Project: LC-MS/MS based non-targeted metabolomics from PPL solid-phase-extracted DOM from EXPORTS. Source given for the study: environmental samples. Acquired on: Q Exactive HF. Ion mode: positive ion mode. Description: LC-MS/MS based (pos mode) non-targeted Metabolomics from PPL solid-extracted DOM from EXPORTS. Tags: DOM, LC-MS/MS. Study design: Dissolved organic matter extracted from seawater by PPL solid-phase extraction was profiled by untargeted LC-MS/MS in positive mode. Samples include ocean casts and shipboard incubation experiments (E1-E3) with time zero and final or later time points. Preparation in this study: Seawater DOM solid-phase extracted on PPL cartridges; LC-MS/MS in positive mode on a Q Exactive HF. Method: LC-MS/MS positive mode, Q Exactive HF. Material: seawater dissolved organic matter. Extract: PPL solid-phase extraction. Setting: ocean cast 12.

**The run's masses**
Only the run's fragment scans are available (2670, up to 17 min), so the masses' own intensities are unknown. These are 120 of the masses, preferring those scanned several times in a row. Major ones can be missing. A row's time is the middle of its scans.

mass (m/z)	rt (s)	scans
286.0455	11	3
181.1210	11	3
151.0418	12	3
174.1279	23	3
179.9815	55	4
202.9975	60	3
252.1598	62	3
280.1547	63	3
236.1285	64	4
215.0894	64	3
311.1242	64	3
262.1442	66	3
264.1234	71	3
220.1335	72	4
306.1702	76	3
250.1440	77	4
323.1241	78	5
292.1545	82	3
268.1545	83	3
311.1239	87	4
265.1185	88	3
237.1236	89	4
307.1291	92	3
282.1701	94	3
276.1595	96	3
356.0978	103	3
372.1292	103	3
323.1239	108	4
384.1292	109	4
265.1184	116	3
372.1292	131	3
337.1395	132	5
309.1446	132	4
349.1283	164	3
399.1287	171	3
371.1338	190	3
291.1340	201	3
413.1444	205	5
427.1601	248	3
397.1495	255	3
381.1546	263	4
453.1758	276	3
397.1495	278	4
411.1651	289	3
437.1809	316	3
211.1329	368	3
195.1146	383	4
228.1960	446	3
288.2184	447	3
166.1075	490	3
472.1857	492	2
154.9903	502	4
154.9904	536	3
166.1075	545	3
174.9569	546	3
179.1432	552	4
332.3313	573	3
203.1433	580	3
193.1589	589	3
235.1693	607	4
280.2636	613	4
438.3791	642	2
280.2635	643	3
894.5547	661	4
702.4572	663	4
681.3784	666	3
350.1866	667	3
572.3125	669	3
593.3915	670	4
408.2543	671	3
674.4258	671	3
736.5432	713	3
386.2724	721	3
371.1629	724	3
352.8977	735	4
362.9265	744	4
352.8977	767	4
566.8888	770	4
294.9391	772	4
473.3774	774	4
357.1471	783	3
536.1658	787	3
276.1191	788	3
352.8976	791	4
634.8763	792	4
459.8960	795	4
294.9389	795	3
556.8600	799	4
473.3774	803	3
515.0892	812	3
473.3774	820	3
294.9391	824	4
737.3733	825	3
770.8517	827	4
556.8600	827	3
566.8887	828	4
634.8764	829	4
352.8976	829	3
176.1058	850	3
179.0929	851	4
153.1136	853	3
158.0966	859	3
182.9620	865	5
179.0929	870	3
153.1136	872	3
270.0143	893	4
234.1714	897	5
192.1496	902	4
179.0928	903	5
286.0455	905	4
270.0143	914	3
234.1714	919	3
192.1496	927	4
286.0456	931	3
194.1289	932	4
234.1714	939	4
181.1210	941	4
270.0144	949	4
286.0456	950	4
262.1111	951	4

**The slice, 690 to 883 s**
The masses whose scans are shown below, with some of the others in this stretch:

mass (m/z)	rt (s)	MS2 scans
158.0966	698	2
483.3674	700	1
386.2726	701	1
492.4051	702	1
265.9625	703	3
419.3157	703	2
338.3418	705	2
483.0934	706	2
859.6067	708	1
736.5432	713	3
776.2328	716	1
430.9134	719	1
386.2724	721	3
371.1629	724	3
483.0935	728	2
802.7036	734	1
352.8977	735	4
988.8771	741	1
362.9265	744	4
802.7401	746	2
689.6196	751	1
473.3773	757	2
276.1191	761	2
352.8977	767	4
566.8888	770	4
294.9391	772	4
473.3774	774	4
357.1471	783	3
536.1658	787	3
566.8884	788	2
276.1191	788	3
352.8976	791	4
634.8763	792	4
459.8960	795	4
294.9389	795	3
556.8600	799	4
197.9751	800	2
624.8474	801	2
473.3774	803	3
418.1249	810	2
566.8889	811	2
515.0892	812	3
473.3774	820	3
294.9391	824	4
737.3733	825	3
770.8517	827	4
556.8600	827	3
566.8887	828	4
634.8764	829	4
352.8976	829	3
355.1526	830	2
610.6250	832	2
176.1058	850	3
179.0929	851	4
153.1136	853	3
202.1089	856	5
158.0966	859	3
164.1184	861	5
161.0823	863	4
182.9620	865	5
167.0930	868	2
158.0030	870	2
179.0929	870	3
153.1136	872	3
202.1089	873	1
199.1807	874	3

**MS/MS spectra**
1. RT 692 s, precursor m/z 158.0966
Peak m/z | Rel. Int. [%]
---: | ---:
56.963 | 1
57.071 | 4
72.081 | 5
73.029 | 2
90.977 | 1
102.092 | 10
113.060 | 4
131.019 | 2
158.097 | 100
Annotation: Best ion formula, uncertain: C11H12N+. Possibly formed in the source.

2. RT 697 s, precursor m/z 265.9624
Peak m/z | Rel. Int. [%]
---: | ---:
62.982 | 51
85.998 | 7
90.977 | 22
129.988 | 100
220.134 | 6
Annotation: Likely inorganic or metal-containing ion. Confidence 0.80.

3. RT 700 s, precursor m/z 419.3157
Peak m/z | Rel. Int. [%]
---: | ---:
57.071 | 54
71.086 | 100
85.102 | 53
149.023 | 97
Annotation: C26H43O4+; most likely C26H42O4 as [M+H]+. No structure assigned. Confidence 0.98. Class: Benzene and substituted derivatives.
Peak formulas, by exact mass:
  57.071 = C4H9+
  71.086 = C5H11+
  85.102 = C6H13+
  149.023 = C8H5O3+

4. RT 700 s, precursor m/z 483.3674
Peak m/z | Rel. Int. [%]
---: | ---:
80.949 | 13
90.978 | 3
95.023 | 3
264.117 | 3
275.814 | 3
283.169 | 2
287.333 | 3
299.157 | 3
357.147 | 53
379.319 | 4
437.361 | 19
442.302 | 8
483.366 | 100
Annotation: Best ion formula, uncertain: C26H52NaO6+.

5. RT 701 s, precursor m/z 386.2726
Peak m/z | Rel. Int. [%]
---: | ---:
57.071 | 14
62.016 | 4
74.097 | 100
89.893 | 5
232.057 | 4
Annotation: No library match. Ranked ion formulas (unconfirmed): C21H40NO3S+, score 0.37. Fragments with one fitting formula: 74.097 C4H12N+.

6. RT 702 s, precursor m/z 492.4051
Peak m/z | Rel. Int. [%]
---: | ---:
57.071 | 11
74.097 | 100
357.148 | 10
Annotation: Best ion formula, uncertain: C30H54NO4+. A better scan would help confirm this. Confidence 0.72.
Peak formulas, by exact mass:
  57.071 = C4H9+

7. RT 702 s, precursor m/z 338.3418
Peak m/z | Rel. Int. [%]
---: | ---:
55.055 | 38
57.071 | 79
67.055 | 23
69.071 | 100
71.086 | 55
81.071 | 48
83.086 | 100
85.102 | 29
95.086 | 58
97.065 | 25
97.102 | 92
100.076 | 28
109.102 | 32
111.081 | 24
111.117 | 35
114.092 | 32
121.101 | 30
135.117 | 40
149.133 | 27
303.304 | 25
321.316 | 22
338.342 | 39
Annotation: C22H44NO+; most likely C22H43NO as [M+H]+. No structure assigned. Confidence 0.94. Class: Fatty Acyls.
Peak formulas, by exact mass:
  55.055 = C4H7+
  57.071 = C4H9+
  67.055 = C5H7+
  69.071 = C5H9+
  71.086 = C5H11+
  81.071 = C6H9+
  83.086 = C6H11+
  85.102 = C6H13+
  95.086 = C7H11+
  97.065 = C6H9O+
  97.102 = C7H13+
  100.076 = C5H10NO+
  109.102 = C8H13+
  111.081 = C7H11O+
  111.117 = C8H15+
  114.092 = C6H12NO+
  121.101 = C9H13+
  135.117 = C10H15+
  149.133 = C11H17+
  321.316 = C22H41O+ (loss of NH3)
  338.342 = C22H44NO+ precursor

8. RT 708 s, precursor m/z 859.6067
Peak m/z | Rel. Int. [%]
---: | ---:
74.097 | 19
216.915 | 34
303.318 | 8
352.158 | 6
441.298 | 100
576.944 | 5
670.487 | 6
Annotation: Composition C52H84NaO8+; not identified further. A better scan would help confirm this. Confidence 0.96.
Peak formulas, by exact mass:
  441.298 = C26H42NaO4+

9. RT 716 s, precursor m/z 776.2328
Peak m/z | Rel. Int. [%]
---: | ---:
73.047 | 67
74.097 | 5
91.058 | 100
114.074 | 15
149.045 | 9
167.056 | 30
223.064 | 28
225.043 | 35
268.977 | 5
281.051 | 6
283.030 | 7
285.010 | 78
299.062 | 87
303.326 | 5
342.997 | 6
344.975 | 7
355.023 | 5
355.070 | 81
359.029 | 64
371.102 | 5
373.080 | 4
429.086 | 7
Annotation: Likely siloxane background ion. Confidence 0.95.

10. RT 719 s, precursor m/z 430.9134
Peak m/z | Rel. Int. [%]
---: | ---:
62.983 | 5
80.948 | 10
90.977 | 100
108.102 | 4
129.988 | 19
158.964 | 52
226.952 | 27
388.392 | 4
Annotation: Likely salt cluster ion. Confidence 0.84.

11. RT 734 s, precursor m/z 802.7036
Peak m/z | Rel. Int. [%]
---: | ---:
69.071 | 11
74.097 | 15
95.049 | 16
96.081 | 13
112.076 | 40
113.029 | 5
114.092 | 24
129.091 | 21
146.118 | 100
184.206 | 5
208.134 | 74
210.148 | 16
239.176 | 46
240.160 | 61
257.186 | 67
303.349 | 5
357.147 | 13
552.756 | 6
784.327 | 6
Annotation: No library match. Formula: undetermined. Fragments with one fitting formula: 146.118 C7H16NO2+, 129.091 C7H13O2+, 114.092 C6H12NO+, 112.076 C6H10NO+, 96.081 C6H10N+, 95.049 C6H7O+, 74.097 C4H12N+, 69.071 C5H9+.

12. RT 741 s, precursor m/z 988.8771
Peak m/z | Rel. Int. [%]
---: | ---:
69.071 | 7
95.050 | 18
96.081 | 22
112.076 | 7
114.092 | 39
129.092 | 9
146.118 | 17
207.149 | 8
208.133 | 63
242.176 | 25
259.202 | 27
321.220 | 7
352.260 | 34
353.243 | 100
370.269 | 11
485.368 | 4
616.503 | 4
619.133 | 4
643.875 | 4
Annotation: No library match. Formula: undetermined. Fragments with one fitting formula: 146.118 C7H16NO2+, 129.092 C7H13O2+, 114.092 C6H12NO+, 112.076 C6H10NO+, 96.081 C6H10N+, 95.050 C6H7O+.

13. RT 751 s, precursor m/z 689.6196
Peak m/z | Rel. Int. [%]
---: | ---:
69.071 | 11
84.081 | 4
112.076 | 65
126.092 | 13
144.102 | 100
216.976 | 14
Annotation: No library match. Ranked ion formulas (unconfirmed): C43H81N2O4+, score 0.82. Top candidate: [M+H]+ of C43H80N2O4. Under C43H81N2O4+: fragment formulas: 144.102 C7H14NO2+, 126.092 C7H12NO+, 112.076 C6H10NO+, 84.081 C5H10N+, 69.071 C5H9+.

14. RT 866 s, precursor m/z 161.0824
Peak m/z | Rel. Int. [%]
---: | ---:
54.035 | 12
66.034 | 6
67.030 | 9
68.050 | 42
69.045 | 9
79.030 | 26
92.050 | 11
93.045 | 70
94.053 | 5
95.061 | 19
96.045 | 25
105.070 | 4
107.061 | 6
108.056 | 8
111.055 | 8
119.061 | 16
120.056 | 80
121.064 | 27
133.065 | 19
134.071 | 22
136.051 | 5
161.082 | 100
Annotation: Composition C8H9N4+; not identified further. Confidence 1.00.
Peak formulas, by exact mass:
  54.035 = C3H4N+
  66.034 = C4H4N+ (loss of C4H5N3)
  67.030 = C3H3N2+ (loss of C5H6N2)
  68.050 = C4H6N+ (loss of C4H3N3)
  69.045 = C3H5N2+ (loss of C5H4N2)
  79.030 = C4H3N2+ (loss of C4H6N2)
  92.050 = C6H6N+ (loss of C2H3N3)
  93.045 = C5H5N2+ (loss of C3H4N2)
  95.061 = C5H7N2+ (loss of C3H2N2)
  107.061 = C6H7N2+ (loss of C2H2N2)
  108.056 = C5H6N3+ (loss of C3H3N)
  119.061 = C7H7N2+ (loss of CH2N2)
  120.056 = C6H6N3+ (loss of C2H3N)
  121.064 = C6H7N3+•
  133.065 = C7H7N3+•
  134.071 = C7H8N3+ (loss of HCN)
  161.082 = C8H9N4+ precursor

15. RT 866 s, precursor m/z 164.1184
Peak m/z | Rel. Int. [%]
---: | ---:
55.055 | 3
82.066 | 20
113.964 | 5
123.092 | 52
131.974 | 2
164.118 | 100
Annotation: Composition C9H14N3+; not identified further. Confidence 1.00.
Peak formulas, by exact mass:
  55.055 = C4H7+
  82.066 = C5H8N+ (loss of C4H6N2)
  123.092 = C7H11N2+ (loss of C2H3N)
  164.118 = C9H14N3+ precursor

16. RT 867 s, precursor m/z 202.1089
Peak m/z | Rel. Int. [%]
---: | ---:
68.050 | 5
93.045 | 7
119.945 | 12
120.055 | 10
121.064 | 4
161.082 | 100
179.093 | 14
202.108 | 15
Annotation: Composition C10H12N5+; not identified further. Confidence 0.99.
Peak formulas, by exact mass:
  68.050 = C4H6N+
  93.045 = C5H5N2+
  120.055 = C6H6N3+ (loss of C4H6N2)
  161.082 = C8H9N4+ (loss of C2H3N)
  202.108 = C10H12N5+ precursor

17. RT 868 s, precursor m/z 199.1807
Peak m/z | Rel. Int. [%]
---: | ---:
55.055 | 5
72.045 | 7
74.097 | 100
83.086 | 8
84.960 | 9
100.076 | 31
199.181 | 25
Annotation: C11H23N2O+; most likely C11H22N2O as [M+H]+. No structure assigned. Confidence 0.96. Class: Organic carbonic acids and derivatives.
Chance of each structure for C11H22N2O [M+H]+:
  3-cyclohexyl-1,1-diethylurea, CCN(CC)C(=O)NC1CCCCC1, p=0.20
  not listed, p=0.80
Peak formulas, by exact mass:
  55.055 = C4H7+
  72.045 = C3H6NO+
  74.097 = C4H12N+
  83.086 = C6H11+
  100.076 = C5H10NO+ (loss of C6H13N)
  199.181 = C11H23N2O+ precursor

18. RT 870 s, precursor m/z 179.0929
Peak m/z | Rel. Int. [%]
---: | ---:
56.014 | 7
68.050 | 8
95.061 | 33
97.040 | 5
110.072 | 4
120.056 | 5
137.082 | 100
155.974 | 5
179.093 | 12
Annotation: Composition C8H11N4O+; not identified further. Confidence 1.00.
Peak formulas, by exact mass:
  56.014 = C2H2NO+
  68.050 = C4H6N+
  95.061 = C5H7N2+ (loss of C3H4N2O)
  97.040 = C4H5N2O+ (loss of C4H6N2)
  110.072 = C5H8N3+ (loss of C3H3NO)
  120.056 = C6H6N3+ (loss of C2H5NO)
  137.082 = C6H9N4+ (loss of C2H2O)
  179.093 = C8H11N4O+ precursor

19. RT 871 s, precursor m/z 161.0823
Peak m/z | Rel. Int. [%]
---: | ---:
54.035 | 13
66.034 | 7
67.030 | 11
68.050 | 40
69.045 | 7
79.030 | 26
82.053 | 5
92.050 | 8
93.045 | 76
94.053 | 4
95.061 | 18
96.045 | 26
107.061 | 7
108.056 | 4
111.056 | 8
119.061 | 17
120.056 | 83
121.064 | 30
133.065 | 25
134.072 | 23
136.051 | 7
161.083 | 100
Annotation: Composition C8H9N4+; not identified further. Confidence 1.00.
Peak formulas, by exact mass:
  54.035 = C3H4N+
  66.034 = C4H4N+ (loss of C4H5N3)
  67.030 = C3H3N2+ (loss of C5H6N2)
  68.050 = C4H6N+ (loss of C4H3N3)
  69.045 = C3H5N2+ (loss of C5H4N2)
  79.030 = C4H3N2+ (loss of C4H6N2)
  92.050 = C6H6N+ (loss of C2H3N3)
  93.045 = C5H5N2+ (loss of C3H4N2)
  95.061 = C5H7N2+ (loss of C3H2N2)
  107.061 = C6H7N2+ (loss of C2H2N2)
  108.056 = C5H6N3+ (loss of C3H3N)
  119.061 = C7H7N2+ (loss of CH2N2)
  120.056 = C6H6N3+ (loss of C2H3N)
  121.064 = C6H7N3+•
  134.072 = C7H8N3+ (loss of HCN)
  161.083 = C8H9N4+ precursor

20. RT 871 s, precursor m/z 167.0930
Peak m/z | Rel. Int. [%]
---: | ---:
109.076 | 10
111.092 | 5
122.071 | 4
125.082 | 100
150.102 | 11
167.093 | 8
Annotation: C7H11N4O+; most likely C7H10N4O as [M+H]+. No structure assigned. Confidence 0.92. Class: Organonitrogen compounds.
Chance of each structure for C7H10N4O [M+H]+:
  CC(=O)Nc1nc(C)nc(C)n1 (in silico), p=0.06
  CC(=O)Nc1nnc(C)c(C)n1 (in silico), p=0.05
  N-[6-(methylamino)pyrimidin-4-yl]acetamide, CNc1cc(NC(C)=O)ncn1, p=0.04
  not listed, p=0.85
Peak formulas, by exact mass:
  109.076 = C6H9N2+ (loss of CH2N2O)
  111.092 = C6H11N2+ (loss of CN2O)
  122.071 = C6H8N3+ (loss of CH3NO)
  125.082 = C5H9N4+ (loss of C2H2O)
  167.093 = C7H11N4O+ precursor

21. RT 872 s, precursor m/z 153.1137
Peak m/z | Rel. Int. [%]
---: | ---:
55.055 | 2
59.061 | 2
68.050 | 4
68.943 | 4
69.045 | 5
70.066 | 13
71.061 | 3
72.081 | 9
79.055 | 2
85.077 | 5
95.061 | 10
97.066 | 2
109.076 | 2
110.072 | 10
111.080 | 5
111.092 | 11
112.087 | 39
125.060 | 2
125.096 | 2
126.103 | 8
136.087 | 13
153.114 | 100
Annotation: Composition C7H13N4+; not identified further. Confidence 1.00.
Peak formulas, by exact mass:
  55.055 = C4H7+ (loss of C3H6N4)
  59.061 = C2H7N2+ (loss of C5H6N2)
  68.050 = C4H6N+ (loss of C3H7N3)
  69.045 = C3H5N2+ (loss of C4H8N2)
  70.066 = C4H8N+ (loss of C3H5N3)
  71.061 = C3H7N2+ (loss of C4H6N2)
  72.081 = C4H10N+ (loss of C3H3N3)
  85.077 = C4H9N2+ (loss of C3H4N2)
  95.061 = C5H7N2+ (loss of C2H6N2)
  109.076 = C6H9N2+ (loss of CH4N2)
  110.072 = C5H8N3+ (loss of C2H5N)
  111.092 = C6H11N2+ (loss of CH2N2)
  112.087 = C5H10N3+ (loss of C2H3N)
  126.103 = C6H12N3+ (loss of HCN)
  136.087 = C7H10N3+ (loss of NH3)
  153.114 = C7H13N4+ precursor

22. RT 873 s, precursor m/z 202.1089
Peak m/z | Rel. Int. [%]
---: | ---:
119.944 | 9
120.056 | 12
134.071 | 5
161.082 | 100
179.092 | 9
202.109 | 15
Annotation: Composition C10H12N5+; not identified further. Confidence 1.00.
Peak formulas, by exact mass:
  120.056 = C6H6N3+ (loss of C4H6N2)
  134.071 = C7H8N3+ (loss of C3H4N2)
  161.082 = C8H9N4+ (loss of C2H3N)
  202.109 = C10H12N5+ precursor

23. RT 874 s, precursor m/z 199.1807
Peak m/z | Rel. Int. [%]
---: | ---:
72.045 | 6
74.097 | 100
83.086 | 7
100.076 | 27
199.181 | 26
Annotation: C11H23N2O+; most likely C11H22N2O as [M+H]+. No structure assigned. Confidence 0.96. Class: Organic carbonic acids and derivatives.
Chance of each structure for C11H22N2O [M+H]+:
  3-cyclohexyl-1,1-diethylurea, CCN(CC)C(=O)NC1CCCCC1, p=0.20
  not listed, p=0.80
Peak formulas, by exact mass:
  72.045 = C3H6NO+
  74.097 = C4H12N+
  83.086 = C6H11+
  100.076 = C5H10NO+ (loss of C6H13N)
  199.181 = C11H23N2O+ precursor

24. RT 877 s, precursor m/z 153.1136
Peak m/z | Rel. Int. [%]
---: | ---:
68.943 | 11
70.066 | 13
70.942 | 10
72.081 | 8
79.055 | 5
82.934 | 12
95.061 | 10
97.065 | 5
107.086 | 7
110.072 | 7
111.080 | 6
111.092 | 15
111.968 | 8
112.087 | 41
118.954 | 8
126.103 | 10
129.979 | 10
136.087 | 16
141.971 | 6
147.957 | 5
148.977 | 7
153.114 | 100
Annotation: Composition C7H13N4+; not identified further. Confidence 0.95.
Peak formulas, by exact mass:
  70.066 = C4H8N+ (loss of C3H5N3)
  72.081 = C4H10N+ (loss of C3H3N3)
  95.061 = C5H7N2+ (loss of C2H6N2)
  110.072 = C5H8N3+ (loss of C2H5N)
  111.092 = C6H11N2+ (loss of CH2N2)
  112.087 = C5H10N3+ (loss of C2H3N)
  126.103 = C6H12N3+ (loss of HCN)
  136.087 = C7H10N3+ (loss of NH3)
  153.114 = C7H13N4+ precursor

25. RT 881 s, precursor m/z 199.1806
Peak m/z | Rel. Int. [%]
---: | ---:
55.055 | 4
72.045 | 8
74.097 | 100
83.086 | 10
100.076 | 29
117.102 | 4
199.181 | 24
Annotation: C11H23N2O+; most likely C11H22N2O as [M+H]+. No structure assigned. Confidence 0.96. Class: Organic carbonic acids and derivatives.
Chance of each structure for C11H22N2O [M+H]+:
  3-cyclohexyl-1,1-diethylurea, CCN(CC)C(=O)NC1CCCCC1, p=0.20
  not listed, p=0.80
Peak formulas, by exact mass:
  55.055 = C4H7+
  72.045 = C3H6NO+
  74.097 = C4H12N+
  83.086 = C6H11+
  100.076 = C5H10NO+ (loss of C6H13N)
  117.102 = C5H13N2O+ (loss of C6H10)
  199.181 = C11H23N2O+ precursor

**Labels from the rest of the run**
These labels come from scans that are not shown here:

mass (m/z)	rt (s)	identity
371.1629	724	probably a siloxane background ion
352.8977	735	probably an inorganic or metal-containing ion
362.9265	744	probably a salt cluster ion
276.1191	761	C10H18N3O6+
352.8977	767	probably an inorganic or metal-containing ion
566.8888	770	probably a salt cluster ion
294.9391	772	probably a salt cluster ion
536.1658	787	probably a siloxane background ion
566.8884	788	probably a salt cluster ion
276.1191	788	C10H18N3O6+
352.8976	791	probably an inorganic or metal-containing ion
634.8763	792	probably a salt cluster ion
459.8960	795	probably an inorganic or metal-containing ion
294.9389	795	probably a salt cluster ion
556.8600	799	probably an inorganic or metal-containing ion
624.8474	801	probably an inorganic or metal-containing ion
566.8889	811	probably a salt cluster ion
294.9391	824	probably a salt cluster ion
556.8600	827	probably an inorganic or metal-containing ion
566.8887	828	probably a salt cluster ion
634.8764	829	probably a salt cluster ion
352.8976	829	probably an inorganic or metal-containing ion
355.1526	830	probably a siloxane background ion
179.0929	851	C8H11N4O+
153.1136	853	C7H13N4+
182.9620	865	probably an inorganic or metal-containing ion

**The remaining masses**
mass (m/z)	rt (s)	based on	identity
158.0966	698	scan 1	tentatively C11H12N+
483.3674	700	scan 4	tentatively C26H52NaO6+
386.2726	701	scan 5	not assigned
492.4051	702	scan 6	tentatively C30H54NO4+
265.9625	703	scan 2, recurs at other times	probably an inorganic or metal-containing ion (perhaps background, or a peak's tail)
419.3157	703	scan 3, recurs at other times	probably C26H42O4 [M+H]+ (perhaps background, or a peak's tail)
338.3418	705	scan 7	probably C22H43NO [M+H]+
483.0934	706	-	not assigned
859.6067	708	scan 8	probably C52H84NaO8+
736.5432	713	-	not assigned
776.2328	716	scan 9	probably a siloxane background ion
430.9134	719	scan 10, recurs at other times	probably a salt cluster ion (perhaps background, or a peak's tail)
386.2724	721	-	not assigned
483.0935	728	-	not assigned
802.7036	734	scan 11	not assigned
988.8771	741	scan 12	not assigned
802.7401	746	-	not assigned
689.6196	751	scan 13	not assigned
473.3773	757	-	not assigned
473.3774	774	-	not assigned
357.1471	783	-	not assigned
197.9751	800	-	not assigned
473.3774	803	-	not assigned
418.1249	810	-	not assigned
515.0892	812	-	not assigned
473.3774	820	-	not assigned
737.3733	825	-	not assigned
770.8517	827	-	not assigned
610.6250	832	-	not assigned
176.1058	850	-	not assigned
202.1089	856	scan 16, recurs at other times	C10H12N5+ (perhaps background, or a peak's tail)
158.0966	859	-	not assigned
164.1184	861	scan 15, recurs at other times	C9H14N3+ (perhaps background, or a peak's tail)
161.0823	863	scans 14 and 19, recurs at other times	C8H9N4+ (perhaps background, or a peak's tail)
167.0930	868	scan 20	probably C7H10N4O [M+H]+
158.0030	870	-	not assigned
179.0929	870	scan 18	C8H11N4O+
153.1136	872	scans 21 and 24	C7H13N4+
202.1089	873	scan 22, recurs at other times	C10H12N5+ (perhaps background, or a peak's tail)
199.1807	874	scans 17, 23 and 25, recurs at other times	probably C11H22N2O [M+H]+ (perhaps background, or a peak's tail)